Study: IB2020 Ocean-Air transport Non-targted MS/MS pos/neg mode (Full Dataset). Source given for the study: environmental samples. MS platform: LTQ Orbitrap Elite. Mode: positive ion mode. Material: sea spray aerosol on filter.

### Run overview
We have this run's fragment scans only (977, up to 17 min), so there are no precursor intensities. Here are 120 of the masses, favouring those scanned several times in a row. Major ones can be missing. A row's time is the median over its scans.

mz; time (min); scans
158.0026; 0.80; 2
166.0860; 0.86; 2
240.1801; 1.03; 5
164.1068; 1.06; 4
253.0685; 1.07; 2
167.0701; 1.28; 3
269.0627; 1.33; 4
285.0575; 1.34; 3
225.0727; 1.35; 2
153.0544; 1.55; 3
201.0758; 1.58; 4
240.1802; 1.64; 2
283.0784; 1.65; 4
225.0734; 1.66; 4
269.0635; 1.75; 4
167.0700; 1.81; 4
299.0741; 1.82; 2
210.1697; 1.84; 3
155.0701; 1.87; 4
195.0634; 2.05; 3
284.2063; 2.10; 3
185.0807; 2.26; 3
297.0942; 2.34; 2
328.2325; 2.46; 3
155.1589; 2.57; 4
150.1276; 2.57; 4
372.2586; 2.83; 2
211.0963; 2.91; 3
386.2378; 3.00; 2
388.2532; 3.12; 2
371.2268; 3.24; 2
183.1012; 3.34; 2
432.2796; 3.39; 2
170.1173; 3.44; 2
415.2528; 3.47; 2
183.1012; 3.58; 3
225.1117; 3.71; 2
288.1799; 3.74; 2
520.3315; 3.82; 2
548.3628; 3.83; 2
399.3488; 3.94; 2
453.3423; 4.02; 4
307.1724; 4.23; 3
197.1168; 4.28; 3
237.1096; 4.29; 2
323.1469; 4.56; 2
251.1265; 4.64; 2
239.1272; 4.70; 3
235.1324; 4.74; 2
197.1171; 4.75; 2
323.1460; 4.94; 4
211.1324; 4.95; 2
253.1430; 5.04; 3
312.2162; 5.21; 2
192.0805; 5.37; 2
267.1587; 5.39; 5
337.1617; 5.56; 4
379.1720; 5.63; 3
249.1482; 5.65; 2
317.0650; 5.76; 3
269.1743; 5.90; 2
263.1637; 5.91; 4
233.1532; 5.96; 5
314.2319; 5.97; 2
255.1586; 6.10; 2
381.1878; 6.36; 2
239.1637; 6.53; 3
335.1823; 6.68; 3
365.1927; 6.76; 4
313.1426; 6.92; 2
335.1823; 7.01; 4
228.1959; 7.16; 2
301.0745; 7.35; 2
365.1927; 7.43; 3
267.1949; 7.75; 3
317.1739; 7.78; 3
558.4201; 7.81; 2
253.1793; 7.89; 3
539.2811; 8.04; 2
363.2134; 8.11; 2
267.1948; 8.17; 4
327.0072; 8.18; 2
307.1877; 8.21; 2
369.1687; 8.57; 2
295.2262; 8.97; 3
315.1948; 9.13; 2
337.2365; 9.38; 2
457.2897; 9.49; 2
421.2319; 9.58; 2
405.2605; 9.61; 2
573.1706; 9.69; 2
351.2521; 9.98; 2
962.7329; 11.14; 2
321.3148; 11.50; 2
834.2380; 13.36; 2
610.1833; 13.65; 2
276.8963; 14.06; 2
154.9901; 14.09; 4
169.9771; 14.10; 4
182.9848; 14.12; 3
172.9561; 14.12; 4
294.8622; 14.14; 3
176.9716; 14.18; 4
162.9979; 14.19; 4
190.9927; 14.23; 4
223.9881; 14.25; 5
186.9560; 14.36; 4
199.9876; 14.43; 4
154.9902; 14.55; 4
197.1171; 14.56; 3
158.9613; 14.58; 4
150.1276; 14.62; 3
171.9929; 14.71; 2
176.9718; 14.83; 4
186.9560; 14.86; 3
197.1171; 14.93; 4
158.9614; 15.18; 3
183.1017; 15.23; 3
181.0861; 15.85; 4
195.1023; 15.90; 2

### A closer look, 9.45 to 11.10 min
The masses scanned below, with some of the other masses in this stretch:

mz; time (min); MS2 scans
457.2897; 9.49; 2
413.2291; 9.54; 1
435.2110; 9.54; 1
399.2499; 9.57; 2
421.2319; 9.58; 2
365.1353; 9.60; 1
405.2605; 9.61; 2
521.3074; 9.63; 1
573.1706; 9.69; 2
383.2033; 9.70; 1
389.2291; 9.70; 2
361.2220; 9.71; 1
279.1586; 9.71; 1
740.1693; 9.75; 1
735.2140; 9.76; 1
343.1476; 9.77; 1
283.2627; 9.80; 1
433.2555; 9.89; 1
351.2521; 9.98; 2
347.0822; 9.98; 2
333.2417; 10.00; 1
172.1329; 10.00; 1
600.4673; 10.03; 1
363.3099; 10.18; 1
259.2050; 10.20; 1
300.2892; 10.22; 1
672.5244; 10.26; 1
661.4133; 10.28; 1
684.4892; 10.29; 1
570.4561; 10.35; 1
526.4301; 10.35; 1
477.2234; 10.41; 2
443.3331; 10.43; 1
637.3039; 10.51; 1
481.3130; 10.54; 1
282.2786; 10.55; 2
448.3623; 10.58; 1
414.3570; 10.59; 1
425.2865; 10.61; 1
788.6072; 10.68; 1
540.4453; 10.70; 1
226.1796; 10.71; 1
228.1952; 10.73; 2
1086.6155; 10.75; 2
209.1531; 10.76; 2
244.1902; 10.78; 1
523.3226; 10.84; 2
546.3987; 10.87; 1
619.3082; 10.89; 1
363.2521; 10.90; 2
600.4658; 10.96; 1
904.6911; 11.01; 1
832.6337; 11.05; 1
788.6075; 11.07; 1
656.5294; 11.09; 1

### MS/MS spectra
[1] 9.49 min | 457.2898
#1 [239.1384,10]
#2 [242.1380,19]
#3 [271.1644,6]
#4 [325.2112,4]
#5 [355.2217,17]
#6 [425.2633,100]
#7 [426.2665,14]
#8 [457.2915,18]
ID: Best ion formula, uncertain: C23H41N2O7+.
Annotated peaks:
457.2915 C23H41N2O7+ precursor
425.2633 C22H37N2O6+ (loss of CH4O)
355.2217 C18H31N2O5+
325.2112 C17H29N2O4+
271.1644 C13H23N2O4+
242.1380 C12H20NO4+
239.1384 C12H19N2O3+

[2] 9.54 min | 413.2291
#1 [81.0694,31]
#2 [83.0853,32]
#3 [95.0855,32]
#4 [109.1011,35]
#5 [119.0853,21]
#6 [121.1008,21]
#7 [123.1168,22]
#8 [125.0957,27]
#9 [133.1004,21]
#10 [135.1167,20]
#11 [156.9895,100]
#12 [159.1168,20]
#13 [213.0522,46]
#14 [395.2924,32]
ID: Best ion formula, uncertain: C23H34NaO5+.
Annotated peaks:
213.0522 C11H10NaO3+
159.1168 C12H15+
135.1167 C10H15+
133.1004 C10H13+
125.0957 C8H13O+
123.1168 C9H15+
121.1008 C9H13+
119.0853 C9H11+
109.1011 C8H13+
95.0855 C7H11+
83.0853 C6H11+
81.0694 C6H9+

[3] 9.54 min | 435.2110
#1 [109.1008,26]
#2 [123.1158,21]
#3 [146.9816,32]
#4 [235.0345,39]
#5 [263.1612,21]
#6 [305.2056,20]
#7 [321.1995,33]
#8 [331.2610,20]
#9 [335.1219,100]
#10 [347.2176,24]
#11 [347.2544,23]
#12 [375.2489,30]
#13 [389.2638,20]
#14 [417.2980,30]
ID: Tentatively bis(2-butoxyethyl) 2-(4-oxobutoxy)ethyl phosphate, CCCCOCCOP(=O)(OCCOCCCC)OCCOCCCC=O (C18H37O8P, [M+Na]+). A better scan would help confirm this.
Annotated peaks:
335.1219 C12H25NaO7P+
235.0345 C6H13NaO6P+
146.9816 C2H5NaO4P+
123.1158 C9H15+
109.1008 C8H13+
Ranked candidates for C18H37O8P [M+Na]+:
bis(2-butoxyethyl) 2-(4-oxobutoxy)ethyl phosphate, CCCCOCCOP(=O)(OCCOCCCC)OCCOCCCC=O, p=0.61
something else, p=0.39

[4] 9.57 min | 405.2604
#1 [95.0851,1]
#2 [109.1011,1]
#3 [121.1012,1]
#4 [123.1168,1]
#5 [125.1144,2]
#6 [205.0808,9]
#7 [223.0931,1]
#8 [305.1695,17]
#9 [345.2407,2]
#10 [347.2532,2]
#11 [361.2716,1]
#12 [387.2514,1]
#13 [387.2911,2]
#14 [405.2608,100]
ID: Best ion formula, uncertain: C22H38NaO5+.

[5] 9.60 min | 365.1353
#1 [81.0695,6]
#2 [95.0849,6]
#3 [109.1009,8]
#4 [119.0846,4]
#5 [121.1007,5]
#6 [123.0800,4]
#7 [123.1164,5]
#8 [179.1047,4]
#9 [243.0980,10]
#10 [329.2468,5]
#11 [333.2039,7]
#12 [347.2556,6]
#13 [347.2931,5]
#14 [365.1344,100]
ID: Best ion formula, uncertain: C20H22NaO5+.
Annotated peaks:
365.1344 C20H22NaO5+ precursor
243.0980 C13H16NaO3+
179.1047 C9H16NaO2+
123.1164 C9H15+
123.0800 C8H11O+
121.1007 C9H13+
119.0846 C9H11+
109.1009 C8H13+
95.0849 C7H11+
81.0695 C6H9+

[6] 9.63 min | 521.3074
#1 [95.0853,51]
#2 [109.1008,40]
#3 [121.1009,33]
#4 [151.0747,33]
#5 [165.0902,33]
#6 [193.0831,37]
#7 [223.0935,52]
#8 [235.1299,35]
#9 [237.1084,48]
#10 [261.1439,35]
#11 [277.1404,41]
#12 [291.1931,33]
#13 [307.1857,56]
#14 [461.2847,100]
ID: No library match. Formula: undetermined. Small ions: 121.1009 C9H13+, 109.1008 C8H13+, 95.0853 C7H11+.

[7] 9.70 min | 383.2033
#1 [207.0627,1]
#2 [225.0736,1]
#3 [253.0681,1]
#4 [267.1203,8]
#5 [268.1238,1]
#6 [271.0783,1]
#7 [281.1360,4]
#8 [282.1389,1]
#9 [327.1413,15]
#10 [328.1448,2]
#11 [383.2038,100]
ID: [M+Na]+ of C18H32O7, probably Tributyl citrate, CCCCOC(=O)CC(O)(CC(=O)OCCCC)C(=O)OCCCC. Likely class: Carboxylic acids and derivatives.
Annotated peaks:
383.2038 C18H32NaO7+ precursor
327.1413 C14H24NaO7+ (loss of C4H8)
281.1360 C13H22NaO5+
267.1203 C12H20NaO5+
207.0627 C9H12NaO4+
Ranked candidates for C18H32O7 [M+Na]+:
Tributyl citrate, CCCCOC(=O)CC(O)(CC(=O)OCCCC)C(=O)OCCCC, p=0.87
tris(2-methylpropyl) 2-hydroxypropane-1,2,3-tricarboxylate, CC(C)COC(=O)CC(O)(CC(=O)OCC(C)C)C(=O)OCC(C)C, p=0.06
something else, p=0.07

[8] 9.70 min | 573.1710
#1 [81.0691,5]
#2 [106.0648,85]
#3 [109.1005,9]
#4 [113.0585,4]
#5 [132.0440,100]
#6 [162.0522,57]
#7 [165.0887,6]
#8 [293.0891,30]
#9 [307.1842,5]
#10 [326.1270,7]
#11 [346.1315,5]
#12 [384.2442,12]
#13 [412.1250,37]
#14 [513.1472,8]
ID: Tentatively O=C(Nc1ccc(Cc2ccc(NC(=O)Nc3ccccc3C(F)(F)F)cc2)cc1)Nc1ccccc1C(F)(F)F (C29H22F6N4O2, [M+H]+). Likely class: Benzene and substituted derivatives.
Annotated peaks:
412.1250 C22H17F3N3O2+
346.1315 C16H17F5N3+
293.0891 C15H12F3N2O+
165.0887 C8H12F3+
162.0522 C7H7F3N+
132.0440 C8H6NO+
113.0585 C6H9O2+
109.1005 C8H13+
106.0648 C7H8N+
81.0691 C6H9+
Ranked candidates for C29H22F6N4O2 [M+H]+:
O=C(Nc1ccc(Cc2ccc(NC(=O)Nc3ccccc3C(F)(F)F)cc2)cc1)Nc1ccccc1C(F)(F)F, p=0.55
O=C(Nc1ccc(Cc2ccc(NC(=O)Nc3cccc(C(F)(F)F)c3)cc2)cc1)Nc1cccc(C(F)(F)F)c1, p=0.11
something else, p=0.34

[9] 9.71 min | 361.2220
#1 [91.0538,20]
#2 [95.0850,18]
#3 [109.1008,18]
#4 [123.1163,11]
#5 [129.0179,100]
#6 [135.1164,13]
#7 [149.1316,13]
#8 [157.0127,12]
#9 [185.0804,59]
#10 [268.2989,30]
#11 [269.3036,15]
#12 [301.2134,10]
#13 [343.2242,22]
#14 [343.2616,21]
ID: Elutes with scan 7, and the two masses fit one molecule, C18H32O7, as [M+Na]+ there and [M+H]+ here. Likely Tributyl citrate, CCCCOC(=O)CC(O)(CC(=O)OCCCC)C(=O)OCCCC or a close isomer (C18H32O7, [M+H]+). Likely class: Carboxylic acids and derivatives.
Annotated peaks:
185.0804 C9H13O4+
157.0127 C6H5O5+
149.1316 C11H17+
135.1164 C10H15+
129.0179 C5H5O4+
123.1163 C9H15+
109.1008 C8H13+
95.0850 C7H11+
91.0538 C7H7+
Ranked candidates for C18H32O7 [M+H]+:
Tributyl citrate, CCCCOC(=O)CC(O)(CC(=O)OCCCC)C(=O)OCCCC, p=0.43
tris(2-methylpropyl) 2-hydroxypropane-1,2,3-tricarboxylate, CC(C)COC(=O)CC(O)(CC(=O)OCC(C)C)C(=O)OCC(C)C, p=0.11
5-hexoxy-3-hexoxycarbonyl-3-hydroxy-5-oxopentanoic acid, CCCCCCOC(=O)CC(O)(CC(=O)O)C(=O)OCCCCCC, p=0.07
CCCCCCOC(=O)CC(O)(CC(=O)OCCCCCC)C(=O)O, p=0.06
tributyl 1-hydroxypropane-1,2,3-tricarboxylate, CCCCOC(=O)CC(C(=O)OCCCC)C(O)C(=O)OCCCC, p=0.05
something else, p=0.28

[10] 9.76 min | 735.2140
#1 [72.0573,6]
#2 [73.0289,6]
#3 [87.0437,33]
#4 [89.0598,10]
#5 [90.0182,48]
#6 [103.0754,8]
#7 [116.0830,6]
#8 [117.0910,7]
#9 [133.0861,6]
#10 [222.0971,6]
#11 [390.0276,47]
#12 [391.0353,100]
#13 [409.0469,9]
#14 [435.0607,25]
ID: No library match. Formula: undetermined. Small ions: 133.0861 C6H13O3+, 117.0910 C6H13O2+, 103.0754 C5H11O2+, 89.0598 C4H9O2+, 87.0437 C4H7O2+.

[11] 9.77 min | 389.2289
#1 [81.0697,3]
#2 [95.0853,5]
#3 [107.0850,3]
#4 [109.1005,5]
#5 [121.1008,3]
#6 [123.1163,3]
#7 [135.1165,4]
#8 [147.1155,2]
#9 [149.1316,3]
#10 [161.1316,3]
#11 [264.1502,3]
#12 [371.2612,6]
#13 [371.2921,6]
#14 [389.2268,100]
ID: C21H34NaO5+; most likely C21H34O5 as [M+Na]+. No structure assigned. A better scan would help confirm this.
Annotated peaks:
389.2268 C21H34NaO5+ precursor
161.1316 C12H17+
149.1316 C11H17+
147.1155 C11H15+
135.1165 C10H15+
123.1163 C9H15+
121.1008 C9H13+
109.1005 C8H13+
107.0850 C8H11+
95.0853 C7H11+
81.0697 C6H9+

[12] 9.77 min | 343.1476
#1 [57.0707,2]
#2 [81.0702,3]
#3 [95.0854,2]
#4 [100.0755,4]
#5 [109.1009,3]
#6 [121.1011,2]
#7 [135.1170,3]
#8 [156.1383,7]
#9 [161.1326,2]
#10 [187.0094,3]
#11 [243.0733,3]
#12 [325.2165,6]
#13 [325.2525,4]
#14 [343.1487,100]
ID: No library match. Formula: undetermined. Small ions: 161.1326 C12H17+, 156.1383 C9H18NO+, 135.1170 C10H15+, 121.1011 C9H13+, 109.1009 C8H13+, 100.0755 C5H10NO+, 95.0854 C7H11+, 81.0702 C6H9+.

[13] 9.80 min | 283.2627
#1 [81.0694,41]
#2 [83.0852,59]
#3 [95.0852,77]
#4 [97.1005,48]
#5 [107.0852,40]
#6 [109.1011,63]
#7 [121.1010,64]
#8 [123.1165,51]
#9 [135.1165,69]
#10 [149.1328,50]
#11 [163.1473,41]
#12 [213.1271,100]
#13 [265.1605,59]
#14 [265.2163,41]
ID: C18H35O2+; most likely C18H34O2 as [M+H]+. No structure assigned.
Annotated peaks:
149.1328 C11H17+
135.1165 C10H15+
123.1165 C9H15+
121.1010 C9H13+
109.1011 C8H13+
107.0852 C8H11+
97.1005 C7H13+
95.0852 C7H11+
83.0852 C6H11+
81.0694 C6H9+

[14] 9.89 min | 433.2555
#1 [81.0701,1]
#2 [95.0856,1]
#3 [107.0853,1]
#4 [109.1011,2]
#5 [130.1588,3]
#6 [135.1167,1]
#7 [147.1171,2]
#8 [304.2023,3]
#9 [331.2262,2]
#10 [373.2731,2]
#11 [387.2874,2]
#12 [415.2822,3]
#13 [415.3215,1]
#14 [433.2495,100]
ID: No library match. Formula: undetermined. Small ions: 135.1167 C10H15+, 130.1588 C8H20N+, 109.1011 C8H13+, 107.0853 C8H11+, 95.0856 C7H11+, 81.0701 C6H9+.

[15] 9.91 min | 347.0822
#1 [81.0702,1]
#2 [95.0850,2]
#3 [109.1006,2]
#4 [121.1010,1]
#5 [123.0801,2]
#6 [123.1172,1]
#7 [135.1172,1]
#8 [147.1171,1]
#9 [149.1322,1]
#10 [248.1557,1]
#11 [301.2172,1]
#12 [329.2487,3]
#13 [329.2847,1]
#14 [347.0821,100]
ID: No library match. Formula: undetermined. Small ions: 123.0801 C8H11O+, 121.1010 C9H13+, 109.1006 C8H13+, 95.0850 C7H11+, 81.0702 C6H9+.

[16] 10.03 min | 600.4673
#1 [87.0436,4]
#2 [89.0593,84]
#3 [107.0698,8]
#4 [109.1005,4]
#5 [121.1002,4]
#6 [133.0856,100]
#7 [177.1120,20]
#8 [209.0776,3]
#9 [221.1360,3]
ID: Likely Polidocanol, CCCCCCCCCCCCOCCOCCOCCOCCOCCOCCOCCOCCOCCO or a close isomer (C30H62O10, [M+NH4]+). Likely class: Organooxygen compounds.
Annotated peaks:
177.1120 C8H17O4+
133.0856 C6H13O3+
121.1002 C9H13+
107.0698 C4H11O3+
89.0593 C4H9O2+
87.0436 C4H7O2+

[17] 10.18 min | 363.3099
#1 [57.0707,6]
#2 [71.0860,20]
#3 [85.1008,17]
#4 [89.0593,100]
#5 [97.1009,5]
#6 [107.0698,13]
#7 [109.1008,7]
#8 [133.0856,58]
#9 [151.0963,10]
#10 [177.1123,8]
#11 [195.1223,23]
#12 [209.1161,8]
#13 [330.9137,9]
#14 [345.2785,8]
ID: [M+H]+ of C20H42O5; a weak lead is 3,6,9,12-Tetraoxatetracosan-1-ol, CCCCCCCCCCCCOCCOCCOCCOCCO or something close to it. Likely class: Organooxygen compounds.
Annotated peaks:
195.1223 C8H19O5+
151.0963 C6H15O4+
109.1008 C8H13+
107.0698 C4H11O3+
97.1009 C7H13+
85.1008 C6H13+
71.0860 C5H11+

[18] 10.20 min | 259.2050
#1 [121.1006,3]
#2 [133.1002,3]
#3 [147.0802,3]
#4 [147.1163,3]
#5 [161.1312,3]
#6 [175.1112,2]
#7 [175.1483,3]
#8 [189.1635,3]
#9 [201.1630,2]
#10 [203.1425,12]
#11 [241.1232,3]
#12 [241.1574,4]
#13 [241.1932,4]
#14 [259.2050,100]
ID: Composition C18H27O+; not identified further.
Annotated peaks:
259.2050 C18H27O+ precursor
203.1425 C14H19O+ (loss of C4H8)
201.1630 C15H21+ (loss of C3H6O)
189.1635 C14H21+ (loss of C4H6O)
175.1483 C13H19+ (loss of C5H8O)
175.1112 C12H15O+ (loss of C6H12)
161.1312 C12H17+ (loss of C6H10O)
147.1163 C11H15+
147.0802 C10H11O+
133.1002 C10H13+
121.1006 C9H13+

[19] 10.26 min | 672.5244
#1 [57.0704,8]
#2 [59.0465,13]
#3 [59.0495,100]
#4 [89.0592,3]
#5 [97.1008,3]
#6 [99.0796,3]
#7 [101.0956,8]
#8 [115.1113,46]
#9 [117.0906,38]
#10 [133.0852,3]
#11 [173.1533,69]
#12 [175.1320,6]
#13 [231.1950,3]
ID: C34H74NO11+; most likely C34H70O11 as [M+NH4]+. No structure assigned. Likely class: Organooxygen compounds.
Annotated peaks:
175.1320 C9H19O3+
173.1533 C10H21O2+
117.0906 C6H13O2+
115.1113 C7H15O+
101.0956 C6H13O+
59.0495 C3H7O+
57.0704 C4H9+
Ranked candidates for C34H70O11 [M+NH4]+:
CCCCOC(C)COC(C)COC(C)COC(C)COC(C)COC(C)COC(C)COC(C)COC(C)COC(C)CO, p=0.23
CCCCOCC(C)OCC(C)OCC(C)OCC(C)OCC(C)OCC(C)OCC(C)OCC(C)OCC(C)OCC(C)O (in silico), p=0.15
something else, p=0.62

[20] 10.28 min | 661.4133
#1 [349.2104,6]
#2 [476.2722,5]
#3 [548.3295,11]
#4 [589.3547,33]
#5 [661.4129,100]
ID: Best ion formula, uncertain: C33H58N4NaO8+. A better scan would help confirm this.
Annotated peaks:
661.4129 C33H58N4NaO8+ precursor
589.3547 C29H50N4NaO7+ (loss of C4H8O)
476.2722 C23H39N3NaO6+
349.2104 C19H29N2O4+
Ranked candidates for C33H58N4O8 [M+Na]+:
CC(C)CC1NC(=O)C(C(C)C)NC(=O)CC(C)COC(=O)C(CC(C)C)N(C)C(=O)C(C(C)C)NC(=O)C(C(C)C)OC1=O, p=0.30
Sporidesmolide-I, CC(C)CC1N=C(O)C(C(C)C)N=C(O)C(C(C)C)OC(=O)C(CC(C)C)N(C)C(=O)C(C(C)C)N=C(O)C(C(C)C)OC1=O, p=0.08
something else, p=0.62

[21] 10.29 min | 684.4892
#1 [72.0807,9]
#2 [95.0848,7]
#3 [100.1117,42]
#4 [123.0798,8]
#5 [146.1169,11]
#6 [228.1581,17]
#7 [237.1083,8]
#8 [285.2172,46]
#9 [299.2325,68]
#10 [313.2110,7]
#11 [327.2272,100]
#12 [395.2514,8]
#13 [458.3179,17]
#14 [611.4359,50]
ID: Best ion formula, uncertain: C35H66N5O8+.
Annotated peaks:
611.4359 C32H59N4O7+ (loss of C3H7NO)
458.3179 C18H44N5O8+
327.2272 C17H31N2O4+
313.2110 C16H29N2O4+
299.2325 C16H31N2O3+
285.2172 C15H29N2O3+
237.1083 C8H17N2O6+
228.1581 C12H22NO3+
146.1169 C7H16NO2+
123.0798 C8H11O+
100.1117 C6H14N+
95.0848 C7H11+
72.0807 C4H10N+
Ranked candidates for C35H62N4O8 [M+NH4]+:
Sporidesmolide V, CCC(C)C1N=C(O)C(C(C)C)OC(=O)C(CC(C)C)N(C)C(=O)C(C(C)C)N=C(O)C(CC(C)C)OC(=O)C(CC(C)C)N=C1O, p=0.30
something else, p=0.70

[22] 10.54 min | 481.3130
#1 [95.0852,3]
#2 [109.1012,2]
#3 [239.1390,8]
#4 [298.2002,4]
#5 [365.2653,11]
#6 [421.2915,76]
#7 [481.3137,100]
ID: C25H46NaO7+; most likely C25H46O7 as [M+Na]+. No structure assigned. Likely class: Fatty Acyls.
Annotated peaks:
481.3137 C25H46NaO7+ precursor
421.2915 C23H42NaO5+ (loss of C2H4O2)
365.2653 C20H38NaO4+
Ranked candidates for C25H46O7 [M+Na]+:
CCCCCCCCCCCCCCCC(CC(=O)OC(CO)COC(C)=O)OC(C)=O, p=0.10
something else, p=0.90

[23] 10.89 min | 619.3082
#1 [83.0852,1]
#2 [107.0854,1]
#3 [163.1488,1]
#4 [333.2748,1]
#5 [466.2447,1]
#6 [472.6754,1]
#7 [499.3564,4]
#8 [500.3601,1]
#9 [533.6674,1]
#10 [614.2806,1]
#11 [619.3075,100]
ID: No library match. Formula: undetermined. Small ions: 107.0854 C8H11+, 83.0852 C6H11+.

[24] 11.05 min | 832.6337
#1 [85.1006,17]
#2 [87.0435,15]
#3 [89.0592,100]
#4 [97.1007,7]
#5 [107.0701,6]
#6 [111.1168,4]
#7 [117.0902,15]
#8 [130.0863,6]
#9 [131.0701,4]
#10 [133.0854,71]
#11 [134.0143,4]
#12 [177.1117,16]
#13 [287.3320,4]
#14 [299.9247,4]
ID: C42H90NO14+; most likely C42H86O14 as [M+NH4]+. No structure assigned. Likely class: Organooxygen compounds.
Annotated peaks:
177.1117 C8H17O4+
133.0854 C6H13O3+
117.0902 C6H13O2+
111.1168 C8H15+
107.0701 C4H11O3+
97.1007 C7H13+
89.0592 C4H9O2+
87.0435 C4H7O2+
85.1006 C6H13+

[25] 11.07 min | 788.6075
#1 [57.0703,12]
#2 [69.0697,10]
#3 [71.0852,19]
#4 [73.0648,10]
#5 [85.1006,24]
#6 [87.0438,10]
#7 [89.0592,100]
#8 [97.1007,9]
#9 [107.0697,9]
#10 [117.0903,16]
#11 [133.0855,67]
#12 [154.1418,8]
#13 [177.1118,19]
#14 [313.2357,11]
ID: C40H86NO13+; most likely C40H82O13 as [M+NH4]+. No structure assigned. Likely class: Organooxygen compounds.
Annotated peaks:
313.2357 C18H33O4+
177.1118 C8H17O4+
133.0855 C6H13O3+
117.0903 C6H13O2+
107.0697 C4H11O3+
97.1007 C7H13+
89.0592 C4H9O2+
87.0438 C4H7O2+
85.1006 C6H13+
73.0648 C4H9O+
71.0852 C5H11+
69.0697 C5H9+
57.0703 C4H9+

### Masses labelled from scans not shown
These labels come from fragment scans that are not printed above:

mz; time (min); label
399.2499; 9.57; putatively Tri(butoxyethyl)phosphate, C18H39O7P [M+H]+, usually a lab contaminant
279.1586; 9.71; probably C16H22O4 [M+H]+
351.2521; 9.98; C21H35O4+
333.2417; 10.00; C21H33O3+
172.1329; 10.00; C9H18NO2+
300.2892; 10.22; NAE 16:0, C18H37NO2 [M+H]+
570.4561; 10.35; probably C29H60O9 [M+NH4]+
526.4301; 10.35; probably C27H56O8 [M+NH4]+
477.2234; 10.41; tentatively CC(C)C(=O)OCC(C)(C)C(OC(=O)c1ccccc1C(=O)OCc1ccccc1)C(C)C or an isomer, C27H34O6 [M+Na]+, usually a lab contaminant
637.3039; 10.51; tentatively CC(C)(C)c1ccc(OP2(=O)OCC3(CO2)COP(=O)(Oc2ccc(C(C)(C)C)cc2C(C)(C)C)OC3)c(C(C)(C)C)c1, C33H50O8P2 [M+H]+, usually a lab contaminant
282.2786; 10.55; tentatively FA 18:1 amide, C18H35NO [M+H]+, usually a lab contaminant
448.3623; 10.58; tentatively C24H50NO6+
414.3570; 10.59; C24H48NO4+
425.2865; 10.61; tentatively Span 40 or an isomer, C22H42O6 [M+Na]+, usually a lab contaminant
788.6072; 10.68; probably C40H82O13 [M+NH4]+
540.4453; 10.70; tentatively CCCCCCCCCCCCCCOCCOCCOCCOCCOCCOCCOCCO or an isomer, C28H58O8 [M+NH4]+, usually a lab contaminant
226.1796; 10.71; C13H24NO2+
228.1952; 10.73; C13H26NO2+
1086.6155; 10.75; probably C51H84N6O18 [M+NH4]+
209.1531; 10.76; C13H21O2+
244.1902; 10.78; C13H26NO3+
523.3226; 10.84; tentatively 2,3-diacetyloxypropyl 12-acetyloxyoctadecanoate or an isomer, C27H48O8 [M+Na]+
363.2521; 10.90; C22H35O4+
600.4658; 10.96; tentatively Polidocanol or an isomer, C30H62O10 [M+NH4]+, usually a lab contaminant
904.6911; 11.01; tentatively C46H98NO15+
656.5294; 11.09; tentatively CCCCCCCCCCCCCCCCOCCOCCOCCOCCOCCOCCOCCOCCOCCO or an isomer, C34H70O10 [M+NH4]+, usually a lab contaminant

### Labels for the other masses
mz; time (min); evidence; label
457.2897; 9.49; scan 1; tentatively C23H41N2O7+
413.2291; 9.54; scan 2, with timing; tentatively C23H34NaO5+, though it may just be [M+H]+ of the molecule that gives 435.2110 (C18H37O8P), usually a lab contaminant
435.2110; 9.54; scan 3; tentatively bis(2-butoxyethyl) 2-(4-oxobutoxy)ethyl phosphate, C18H37O8P [M+Na]+, usually a lab contaminant
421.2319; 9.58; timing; probably [M+Na]+ of the molecule that gives 399.2499 (putatively Tri(butoxyethyl)phosphate), usually a lab contaminant
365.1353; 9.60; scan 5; tentatively C20H22NaO5+
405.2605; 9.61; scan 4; tentatively C22H38NaO5+
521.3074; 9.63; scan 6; unassigned
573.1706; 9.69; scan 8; tentatively O=C(Nc1ccc(Cc2ccc(NC(=O)Nc3ccccc3C(F)(F)F)cc2)cc1)Nc1ccccc1C(F)(F)F, C29H22F6N4O2 [M+H]+
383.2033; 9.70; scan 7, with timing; probably [M+Na]+ of the molecule that gives 361.2220 (likely Tributyl citrate or an isomer), usually a lab contaminant
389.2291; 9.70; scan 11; probably C21H34O5 [M+Na]+
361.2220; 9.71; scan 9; likely Tributyl citrate or an isomer, C18H32O7 [M+H]+, usually a lab contaminant
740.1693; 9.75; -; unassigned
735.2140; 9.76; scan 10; unassigned
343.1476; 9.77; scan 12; unassigned
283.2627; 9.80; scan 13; probably C18H34O2 [M+H]+
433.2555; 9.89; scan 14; unassigned
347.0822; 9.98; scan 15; unassigned
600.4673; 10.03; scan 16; likely Polidocanol or an isomer, C30H62O10 [M+NH4]+, usually a lab contaminant
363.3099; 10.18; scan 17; tentatively 3,6,9,12-Tetraoxatetracosan-1-ol or an isomer, C20H42O5 [M+H]+, usually a lab contaminant
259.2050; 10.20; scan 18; C18H27O+
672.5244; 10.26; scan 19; probably C34H70O11 [M+NH4]+
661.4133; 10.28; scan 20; tentatively C33H58N4NaO8+
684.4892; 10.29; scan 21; tentatively C35H66N5O8+
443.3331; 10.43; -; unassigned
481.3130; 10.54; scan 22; probably C25H46O7 [M+Na]+
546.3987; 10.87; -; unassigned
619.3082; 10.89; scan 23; unassigned
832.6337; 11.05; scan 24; probably C42H86O14 [M+NH4]+
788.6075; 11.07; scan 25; probably C40H82O13 [M+NH4]+

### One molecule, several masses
- At 9.57 min, 2 masses probably come from one molecule, putatively Tri(butoxyethyl)phosphate (C18H39O7P), usually a lab contaminant: 399.2499 [M+H]+ and 421.2319 [M+Na]+.
- At 9.71 min, 2 masses probably come from one molecule, likely Tributyl citrate or an isomer (C18H32O7), usually a lab contaminant: 361.2220 [M+H]+ and 383.2033 [M+Na]+.